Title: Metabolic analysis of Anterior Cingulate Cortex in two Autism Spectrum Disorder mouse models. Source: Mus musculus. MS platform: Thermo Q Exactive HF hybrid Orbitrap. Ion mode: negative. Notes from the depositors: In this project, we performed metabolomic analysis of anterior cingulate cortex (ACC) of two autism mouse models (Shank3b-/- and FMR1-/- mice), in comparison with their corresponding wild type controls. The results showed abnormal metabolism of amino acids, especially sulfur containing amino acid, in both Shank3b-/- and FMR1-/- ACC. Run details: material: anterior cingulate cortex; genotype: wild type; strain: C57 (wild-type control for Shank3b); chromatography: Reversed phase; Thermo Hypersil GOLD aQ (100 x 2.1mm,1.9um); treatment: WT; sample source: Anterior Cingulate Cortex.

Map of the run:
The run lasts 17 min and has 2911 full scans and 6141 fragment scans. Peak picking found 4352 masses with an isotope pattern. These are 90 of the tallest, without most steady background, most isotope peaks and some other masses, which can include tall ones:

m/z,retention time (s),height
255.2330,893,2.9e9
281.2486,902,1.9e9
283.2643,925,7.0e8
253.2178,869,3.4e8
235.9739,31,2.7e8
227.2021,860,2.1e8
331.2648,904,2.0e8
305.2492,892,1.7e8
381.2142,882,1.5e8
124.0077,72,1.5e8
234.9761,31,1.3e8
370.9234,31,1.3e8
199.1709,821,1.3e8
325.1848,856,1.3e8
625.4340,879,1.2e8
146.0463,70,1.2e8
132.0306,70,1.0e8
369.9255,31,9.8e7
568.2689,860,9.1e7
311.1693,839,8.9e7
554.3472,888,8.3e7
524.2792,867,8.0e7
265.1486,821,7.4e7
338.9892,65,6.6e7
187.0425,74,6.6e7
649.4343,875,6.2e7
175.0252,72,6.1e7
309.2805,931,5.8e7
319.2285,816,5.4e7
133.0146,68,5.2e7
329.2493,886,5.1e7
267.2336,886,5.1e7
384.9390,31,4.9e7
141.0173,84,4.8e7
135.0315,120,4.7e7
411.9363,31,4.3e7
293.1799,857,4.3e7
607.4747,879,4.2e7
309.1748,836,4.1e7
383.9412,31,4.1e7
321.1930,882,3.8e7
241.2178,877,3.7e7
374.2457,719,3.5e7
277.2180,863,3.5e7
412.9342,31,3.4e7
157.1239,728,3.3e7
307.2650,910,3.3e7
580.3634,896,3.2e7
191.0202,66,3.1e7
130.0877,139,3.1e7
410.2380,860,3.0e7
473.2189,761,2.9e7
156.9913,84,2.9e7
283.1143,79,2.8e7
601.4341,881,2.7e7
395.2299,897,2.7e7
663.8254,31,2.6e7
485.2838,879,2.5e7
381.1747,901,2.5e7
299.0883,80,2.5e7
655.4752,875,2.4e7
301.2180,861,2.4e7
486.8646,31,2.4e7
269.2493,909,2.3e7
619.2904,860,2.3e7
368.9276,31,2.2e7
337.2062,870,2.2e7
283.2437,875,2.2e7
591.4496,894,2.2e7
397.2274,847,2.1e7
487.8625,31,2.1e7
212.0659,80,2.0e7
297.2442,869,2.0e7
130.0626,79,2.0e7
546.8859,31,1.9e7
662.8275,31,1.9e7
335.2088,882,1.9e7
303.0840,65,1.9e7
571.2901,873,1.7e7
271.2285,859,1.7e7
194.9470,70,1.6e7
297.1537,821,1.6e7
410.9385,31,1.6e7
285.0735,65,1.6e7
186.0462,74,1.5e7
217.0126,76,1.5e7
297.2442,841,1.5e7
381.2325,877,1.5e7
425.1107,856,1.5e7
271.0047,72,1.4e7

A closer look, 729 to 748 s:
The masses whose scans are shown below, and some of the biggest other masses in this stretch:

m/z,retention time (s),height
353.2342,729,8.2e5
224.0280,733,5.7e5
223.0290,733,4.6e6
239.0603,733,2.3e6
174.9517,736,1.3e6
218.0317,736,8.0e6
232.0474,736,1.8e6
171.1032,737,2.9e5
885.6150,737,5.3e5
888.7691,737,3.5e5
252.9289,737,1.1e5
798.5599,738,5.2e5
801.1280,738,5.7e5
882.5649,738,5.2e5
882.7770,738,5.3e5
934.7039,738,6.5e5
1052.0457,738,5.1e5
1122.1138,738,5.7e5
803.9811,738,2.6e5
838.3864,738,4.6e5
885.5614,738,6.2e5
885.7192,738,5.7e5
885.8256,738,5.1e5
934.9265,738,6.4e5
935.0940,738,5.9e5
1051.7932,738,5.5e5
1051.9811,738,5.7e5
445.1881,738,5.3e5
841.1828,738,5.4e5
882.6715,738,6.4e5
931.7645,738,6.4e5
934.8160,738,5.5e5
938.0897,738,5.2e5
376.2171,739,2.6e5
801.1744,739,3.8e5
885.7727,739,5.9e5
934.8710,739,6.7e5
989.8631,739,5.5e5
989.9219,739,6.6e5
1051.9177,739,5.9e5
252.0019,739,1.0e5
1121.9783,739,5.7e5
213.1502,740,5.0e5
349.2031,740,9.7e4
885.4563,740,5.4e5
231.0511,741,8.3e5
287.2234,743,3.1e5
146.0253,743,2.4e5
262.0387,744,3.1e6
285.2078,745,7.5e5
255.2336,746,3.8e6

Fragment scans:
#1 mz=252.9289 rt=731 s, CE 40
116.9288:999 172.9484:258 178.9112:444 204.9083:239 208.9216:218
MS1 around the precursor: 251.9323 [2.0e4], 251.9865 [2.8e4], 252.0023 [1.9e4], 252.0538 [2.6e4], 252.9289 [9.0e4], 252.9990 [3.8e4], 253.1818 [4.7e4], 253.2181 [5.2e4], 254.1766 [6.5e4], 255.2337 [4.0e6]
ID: Likely inorganic or metal-containing ion. The spectrum may be mixed.

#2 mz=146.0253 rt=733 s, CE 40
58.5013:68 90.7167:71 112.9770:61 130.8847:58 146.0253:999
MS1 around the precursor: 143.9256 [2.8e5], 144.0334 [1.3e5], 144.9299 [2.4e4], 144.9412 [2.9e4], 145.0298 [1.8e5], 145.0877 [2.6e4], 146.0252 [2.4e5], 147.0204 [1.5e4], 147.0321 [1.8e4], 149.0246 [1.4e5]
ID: Ion formula C8H4NO2-; adduct and structure open. This scan alone may not settle the call.

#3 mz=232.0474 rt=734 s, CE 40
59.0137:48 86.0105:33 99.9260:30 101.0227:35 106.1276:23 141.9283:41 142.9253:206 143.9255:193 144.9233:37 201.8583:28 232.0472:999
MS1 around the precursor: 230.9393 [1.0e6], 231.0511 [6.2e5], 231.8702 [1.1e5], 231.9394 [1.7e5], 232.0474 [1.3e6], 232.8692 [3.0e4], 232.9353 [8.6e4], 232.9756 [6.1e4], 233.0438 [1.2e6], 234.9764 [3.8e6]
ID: Likely inorganic or metal-containing ion.

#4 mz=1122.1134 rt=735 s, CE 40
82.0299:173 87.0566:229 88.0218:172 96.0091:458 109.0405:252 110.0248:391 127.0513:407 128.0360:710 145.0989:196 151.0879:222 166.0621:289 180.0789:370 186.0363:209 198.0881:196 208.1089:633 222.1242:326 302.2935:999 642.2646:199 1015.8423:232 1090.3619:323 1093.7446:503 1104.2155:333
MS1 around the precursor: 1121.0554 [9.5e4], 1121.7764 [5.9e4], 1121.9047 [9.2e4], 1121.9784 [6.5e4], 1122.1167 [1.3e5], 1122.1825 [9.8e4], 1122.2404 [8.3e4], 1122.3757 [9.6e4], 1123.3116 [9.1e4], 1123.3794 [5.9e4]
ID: Unassigned. The spectrum may be mixed.

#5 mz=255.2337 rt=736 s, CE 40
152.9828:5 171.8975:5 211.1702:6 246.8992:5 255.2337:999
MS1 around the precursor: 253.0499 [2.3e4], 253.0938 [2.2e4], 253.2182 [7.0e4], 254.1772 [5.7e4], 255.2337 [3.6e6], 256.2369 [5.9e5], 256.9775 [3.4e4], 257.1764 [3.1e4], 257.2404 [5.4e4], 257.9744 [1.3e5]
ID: Likely formula C16H32O2 ([M-H]-, ion C16H31O2-).

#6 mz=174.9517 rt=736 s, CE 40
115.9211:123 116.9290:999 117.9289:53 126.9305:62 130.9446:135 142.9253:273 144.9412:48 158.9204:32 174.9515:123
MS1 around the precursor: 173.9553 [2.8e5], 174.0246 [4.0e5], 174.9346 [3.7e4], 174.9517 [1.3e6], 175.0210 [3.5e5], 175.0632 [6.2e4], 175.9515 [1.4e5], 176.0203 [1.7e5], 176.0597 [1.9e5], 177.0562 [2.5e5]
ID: Likely inorganic or metal-containing ion.

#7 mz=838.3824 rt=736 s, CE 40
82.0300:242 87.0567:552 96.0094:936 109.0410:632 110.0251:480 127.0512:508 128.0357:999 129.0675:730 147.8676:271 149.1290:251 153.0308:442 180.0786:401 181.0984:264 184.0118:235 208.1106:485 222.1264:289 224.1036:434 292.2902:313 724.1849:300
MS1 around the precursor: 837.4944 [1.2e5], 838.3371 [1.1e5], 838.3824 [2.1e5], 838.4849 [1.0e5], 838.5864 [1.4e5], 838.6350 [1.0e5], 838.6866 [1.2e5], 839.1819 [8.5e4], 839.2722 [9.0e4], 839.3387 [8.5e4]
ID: No confident match or formula. The spectrum may be mixed.

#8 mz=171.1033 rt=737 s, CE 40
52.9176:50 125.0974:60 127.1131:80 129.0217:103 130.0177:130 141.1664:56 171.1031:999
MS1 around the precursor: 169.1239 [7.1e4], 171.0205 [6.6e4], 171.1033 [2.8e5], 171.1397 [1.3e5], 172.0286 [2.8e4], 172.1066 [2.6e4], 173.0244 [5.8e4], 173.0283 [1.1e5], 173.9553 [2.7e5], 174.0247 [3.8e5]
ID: Tentative composition C9H15O3-.

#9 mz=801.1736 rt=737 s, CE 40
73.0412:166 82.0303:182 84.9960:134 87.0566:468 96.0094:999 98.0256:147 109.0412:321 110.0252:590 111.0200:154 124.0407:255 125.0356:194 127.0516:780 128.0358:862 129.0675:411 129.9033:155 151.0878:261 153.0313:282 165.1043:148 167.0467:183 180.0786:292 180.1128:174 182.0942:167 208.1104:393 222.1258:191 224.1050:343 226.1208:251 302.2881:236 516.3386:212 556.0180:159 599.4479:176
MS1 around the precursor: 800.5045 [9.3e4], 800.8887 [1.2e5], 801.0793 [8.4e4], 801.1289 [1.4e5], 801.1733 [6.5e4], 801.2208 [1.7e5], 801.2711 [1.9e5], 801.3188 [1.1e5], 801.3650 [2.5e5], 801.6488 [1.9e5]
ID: Unassigned. The spectrum may be mixed.

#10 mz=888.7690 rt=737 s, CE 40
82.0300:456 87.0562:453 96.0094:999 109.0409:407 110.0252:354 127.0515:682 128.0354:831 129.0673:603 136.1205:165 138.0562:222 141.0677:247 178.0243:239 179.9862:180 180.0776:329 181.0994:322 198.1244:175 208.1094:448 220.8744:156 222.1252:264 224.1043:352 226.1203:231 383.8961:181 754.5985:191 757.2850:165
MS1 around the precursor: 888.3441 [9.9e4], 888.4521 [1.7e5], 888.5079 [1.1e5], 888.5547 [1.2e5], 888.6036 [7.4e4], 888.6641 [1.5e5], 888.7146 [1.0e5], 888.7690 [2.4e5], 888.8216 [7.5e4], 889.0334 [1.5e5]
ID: No annotation. The spectrum may be mixed.

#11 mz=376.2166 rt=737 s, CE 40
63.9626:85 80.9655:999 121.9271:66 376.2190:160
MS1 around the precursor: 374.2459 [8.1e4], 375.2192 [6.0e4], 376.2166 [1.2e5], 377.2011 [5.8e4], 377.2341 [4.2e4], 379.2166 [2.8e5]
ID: Tentative composition C18H34NO5S-. This scan alone may not settle the call.
Peaks:
  80.9655 = HO3S-
  376.2190 = C18H34NO5S- (precursor)

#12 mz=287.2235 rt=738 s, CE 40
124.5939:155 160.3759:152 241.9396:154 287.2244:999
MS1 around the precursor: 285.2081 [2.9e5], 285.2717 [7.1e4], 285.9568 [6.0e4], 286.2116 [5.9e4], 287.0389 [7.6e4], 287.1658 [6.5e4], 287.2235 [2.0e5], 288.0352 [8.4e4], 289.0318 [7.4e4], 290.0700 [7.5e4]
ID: Tentative composition C16H31O4-. This scan alone may not settle the call.

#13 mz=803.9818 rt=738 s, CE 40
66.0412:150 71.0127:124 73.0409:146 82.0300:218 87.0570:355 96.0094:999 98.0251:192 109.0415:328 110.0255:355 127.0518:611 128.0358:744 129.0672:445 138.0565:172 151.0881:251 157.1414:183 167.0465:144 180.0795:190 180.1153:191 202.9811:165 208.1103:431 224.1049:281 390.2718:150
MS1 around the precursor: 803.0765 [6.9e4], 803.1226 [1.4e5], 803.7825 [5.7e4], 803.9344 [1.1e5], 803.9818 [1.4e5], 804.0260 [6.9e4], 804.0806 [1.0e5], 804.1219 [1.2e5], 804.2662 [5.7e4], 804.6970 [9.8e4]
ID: Not annotated. The spectrum may be mixed.

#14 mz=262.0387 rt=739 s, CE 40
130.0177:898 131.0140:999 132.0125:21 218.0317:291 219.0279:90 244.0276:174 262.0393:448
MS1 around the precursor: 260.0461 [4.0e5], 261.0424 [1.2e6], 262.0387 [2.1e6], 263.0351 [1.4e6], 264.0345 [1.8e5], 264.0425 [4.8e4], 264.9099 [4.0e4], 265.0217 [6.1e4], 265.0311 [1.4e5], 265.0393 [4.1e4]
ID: Likely metal adduct ion.

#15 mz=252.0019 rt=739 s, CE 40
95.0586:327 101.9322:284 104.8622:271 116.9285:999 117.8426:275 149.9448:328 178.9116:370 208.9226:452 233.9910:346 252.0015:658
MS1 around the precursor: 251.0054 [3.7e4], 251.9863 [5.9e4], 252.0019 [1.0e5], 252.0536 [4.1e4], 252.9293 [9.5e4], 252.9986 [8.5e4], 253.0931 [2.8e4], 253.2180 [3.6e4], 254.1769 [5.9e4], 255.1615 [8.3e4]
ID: Likely inorganic or metal-containing ion. The spectrum may be mixed.

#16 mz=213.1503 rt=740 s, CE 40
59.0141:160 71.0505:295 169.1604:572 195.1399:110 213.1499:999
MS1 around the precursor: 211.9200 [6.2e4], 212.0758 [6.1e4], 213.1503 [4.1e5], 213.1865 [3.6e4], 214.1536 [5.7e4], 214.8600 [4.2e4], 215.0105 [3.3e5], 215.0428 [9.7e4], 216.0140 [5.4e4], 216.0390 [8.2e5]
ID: Likely formula C12H22O3 ([M-H]-, ion C12H21O3-).
Peaks:
  59.0141 = C2H3O2-
  71.0505 = C4H7O-
  169.1604 = C11H21O- loss of CO2
  195.1399 = C12H19O2- loss of H2O
  213.1499 = C12H21O3- (precursor)

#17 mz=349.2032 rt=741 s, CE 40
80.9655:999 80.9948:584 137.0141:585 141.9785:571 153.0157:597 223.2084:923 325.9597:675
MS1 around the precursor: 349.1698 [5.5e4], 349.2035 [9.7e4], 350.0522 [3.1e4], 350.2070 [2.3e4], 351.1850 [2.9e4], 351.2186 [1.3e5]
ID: Ion formula C20H29O5-; adduct and structure open. Much of the strong signal is not assigned to this ion.

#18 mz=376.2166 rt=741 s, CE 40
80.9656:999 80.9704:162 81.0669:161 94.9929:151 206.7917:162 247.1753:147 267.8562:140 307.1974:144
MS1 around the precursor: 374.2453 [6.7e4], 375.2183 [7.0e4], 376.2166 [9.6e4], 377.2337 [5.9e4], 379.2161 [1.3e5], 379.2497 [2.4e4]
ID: Tentative composition C18H34NO5S-. This scan alone may not settle the call.
Peaks:
  80.9656 = HO3S-
  247.1753 = C13H27O2S-

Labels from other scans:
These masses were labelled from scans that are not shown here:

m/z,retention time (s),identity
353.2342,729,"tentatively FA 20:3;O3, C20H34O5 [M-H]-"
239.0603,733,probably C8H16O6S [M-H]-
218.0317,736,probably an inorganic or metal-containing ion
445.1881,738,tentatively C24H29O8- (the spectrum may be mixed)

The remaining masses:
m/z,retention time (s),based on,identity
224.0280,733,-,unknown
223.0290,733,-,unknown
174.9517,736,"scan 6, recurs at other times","probably an inorganic or metal-containing ion (perhaps background, or a peak's tail)"
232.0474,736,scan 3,probably an inorganic or metal-containing ion
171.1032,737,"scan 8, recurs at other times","tentatively C9H15O3- (perhaps background, or a peak's tail)"
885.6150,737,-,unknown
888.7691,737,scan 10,unknown
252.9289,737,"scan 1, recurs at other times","probably an inorganic or metal-containing ion (perhaps background, or a peak's tail)"
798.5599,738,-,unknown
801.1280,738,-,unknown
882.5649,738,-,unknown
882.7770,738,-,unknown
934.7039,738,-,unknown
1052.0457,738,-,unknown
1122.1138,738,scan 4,unknown
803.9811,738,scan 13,unknown
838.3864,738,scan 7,unknown
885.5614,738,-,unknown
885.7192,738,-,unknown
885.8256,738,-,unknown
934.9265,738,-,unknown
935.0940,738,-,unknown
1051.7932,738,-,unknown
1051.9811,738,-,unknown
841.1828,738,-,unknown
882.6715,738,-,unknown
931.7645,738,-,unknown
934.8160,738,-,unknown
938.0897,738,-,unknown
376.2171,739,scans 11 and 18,tentatively C18H34NO5S-
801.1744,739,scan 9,unknown
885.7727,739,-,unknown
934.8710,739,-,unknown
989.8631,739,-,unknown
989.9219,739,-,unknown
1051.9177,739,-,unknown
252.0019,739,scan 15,probably an inorganic or metal-containing ion
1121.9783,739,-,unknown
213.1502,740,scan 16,probably C12H22O3 [M-H]-
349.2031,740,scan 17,probably C20H29O5- (the spectrum may be mixed)
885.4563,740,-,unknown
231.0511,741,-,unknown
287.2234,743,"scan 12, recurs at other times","tentatively C16H31O4- (perhaps background, or a peak's tail)"
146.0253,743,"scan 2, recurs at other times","probably C8H4NO2- (perhaps background, or a peak's tail)"
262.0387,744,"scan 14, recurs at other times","probably a metal adduct ion (perhaps background, or a peak's tail)"
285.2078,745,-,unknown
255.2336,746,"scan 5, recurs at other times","probably C16H32O2 [M-H]- (perhaps background, or a peak's tail)"